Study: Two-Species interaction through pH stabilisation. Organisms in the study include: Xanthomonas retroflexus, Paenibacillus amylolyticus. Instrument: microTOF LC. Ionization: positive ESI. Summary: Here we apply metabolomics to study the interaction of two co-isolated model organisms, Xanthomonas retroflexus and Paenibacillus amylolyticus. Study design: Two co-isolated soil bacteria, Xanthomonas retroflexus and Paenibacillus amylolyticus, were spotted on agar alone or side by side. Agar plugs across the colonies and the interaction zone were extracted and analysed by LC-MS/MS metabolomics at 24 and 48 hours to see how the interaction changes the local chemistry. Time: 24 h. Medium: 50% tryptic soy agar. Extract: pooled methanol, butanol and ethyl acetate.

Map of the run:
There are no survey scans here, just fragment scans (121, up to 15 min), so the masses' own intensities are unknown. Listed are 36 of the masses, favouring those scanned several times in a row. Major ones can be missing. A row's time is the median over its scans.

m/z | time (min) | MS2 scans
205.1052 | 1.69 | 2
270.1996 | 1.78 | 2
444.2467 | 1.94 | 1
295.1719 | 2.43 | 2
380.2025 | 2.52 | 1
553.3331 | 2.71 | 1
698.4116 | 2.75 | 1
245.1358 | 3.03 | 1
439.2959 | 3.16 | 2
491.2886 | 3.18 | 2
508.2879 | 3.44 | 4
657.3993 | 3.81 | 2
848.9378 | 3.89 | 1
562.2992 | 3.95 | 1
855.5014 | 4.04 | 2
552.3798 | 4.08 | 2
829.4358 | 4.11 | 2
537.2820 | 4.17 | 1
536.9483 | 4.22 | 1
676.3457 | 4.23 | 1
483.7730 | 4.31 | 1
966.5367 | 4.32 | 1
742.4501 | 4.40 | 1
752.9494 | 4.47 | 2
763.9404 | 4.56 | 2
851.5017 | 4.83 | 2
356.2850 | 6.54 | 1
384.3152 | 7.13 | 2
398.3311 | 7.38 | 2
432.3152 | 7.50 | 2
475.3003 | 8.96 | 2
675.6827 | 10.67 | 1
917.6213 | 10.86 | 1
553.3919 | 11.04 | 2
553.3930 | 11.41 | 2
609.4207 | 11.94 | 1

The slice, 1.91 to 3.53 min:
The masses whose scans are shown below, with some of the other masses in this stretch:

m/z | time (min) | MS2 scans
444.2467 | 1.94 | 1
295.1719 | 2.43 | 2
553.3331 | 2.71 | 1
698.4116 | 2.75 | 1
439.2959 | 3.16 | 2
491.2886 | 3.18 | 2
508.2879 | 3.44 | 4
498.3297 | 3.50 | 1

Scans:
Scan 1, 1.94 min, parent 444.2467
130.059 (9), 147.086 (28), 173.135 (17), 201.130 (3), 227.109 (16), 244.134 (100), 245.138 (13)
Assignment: Likely formula C19H33N5O7 ([M+H]+, ion C19H34N5O7+). A better scan would help confirm this. Estimated probability 0.88.
Possible structures for C19H33N5O7 [M+H]+ (probability): CCC(C)C(NC(=O)C(N)CO)C(=O)N1CCCC1C(=O)NC(CCC(N)=O)C(=O)O (in silico): 0.10 | CC(C)CC(NC(=O)C(N)CO)C(=O)N1CCCC1C(=O)NC(CCC(N)=O)C(=O)O (in silico): 0.05 | none of these: 0.85
Peaks: 173.135 C13H17+ | 227.109 C15H15O2+ | 244.134 C15H18NO2+

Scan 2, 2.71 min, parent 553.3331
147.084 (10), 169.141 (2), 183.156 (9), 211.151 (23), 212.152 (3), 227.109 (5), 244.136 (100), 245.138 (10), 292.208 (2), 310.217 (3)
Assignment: Ion formula probably C26H45N6O7+. Estimated probability 0.54.
Possible structures for C26H44N6O7 [M+H]+ (probability): CC(C)CC(N)C(=O)N1CCCC1C(=O)NC(C(=O)N1CCCC1C(=O)NC(CCC(N)=O)C(=O)O)C(C)C: 0.22 | none of these: 0.78
Peaks: 244.136 C15H18NO2+

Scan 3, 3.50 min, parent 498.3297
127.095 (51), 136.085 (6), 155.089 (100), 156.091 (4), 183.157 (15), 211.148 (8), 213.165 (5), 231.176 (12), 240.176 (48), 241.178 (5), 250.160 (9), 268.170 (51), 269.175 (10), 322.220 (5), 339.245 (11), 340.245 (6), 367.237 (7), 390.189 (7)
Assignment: The ion is C24H44N5O6+. A better scan would help confirm this.

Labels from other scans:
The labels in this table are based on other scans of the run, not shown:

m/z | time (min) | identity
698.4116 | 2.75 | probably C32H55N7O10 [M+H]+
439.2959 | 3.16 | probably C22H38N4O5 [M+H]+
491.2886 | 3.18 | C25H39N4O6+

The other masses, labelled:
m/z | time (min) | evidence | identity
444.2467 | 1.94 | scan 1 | probably C19H33N5O7 [M+H]+
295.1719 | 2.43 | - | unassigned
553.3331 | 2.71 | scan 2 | tentatively C26H45N6O7+
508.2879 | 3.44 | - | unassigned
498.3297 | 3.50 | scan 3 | probably C24H44N5O6+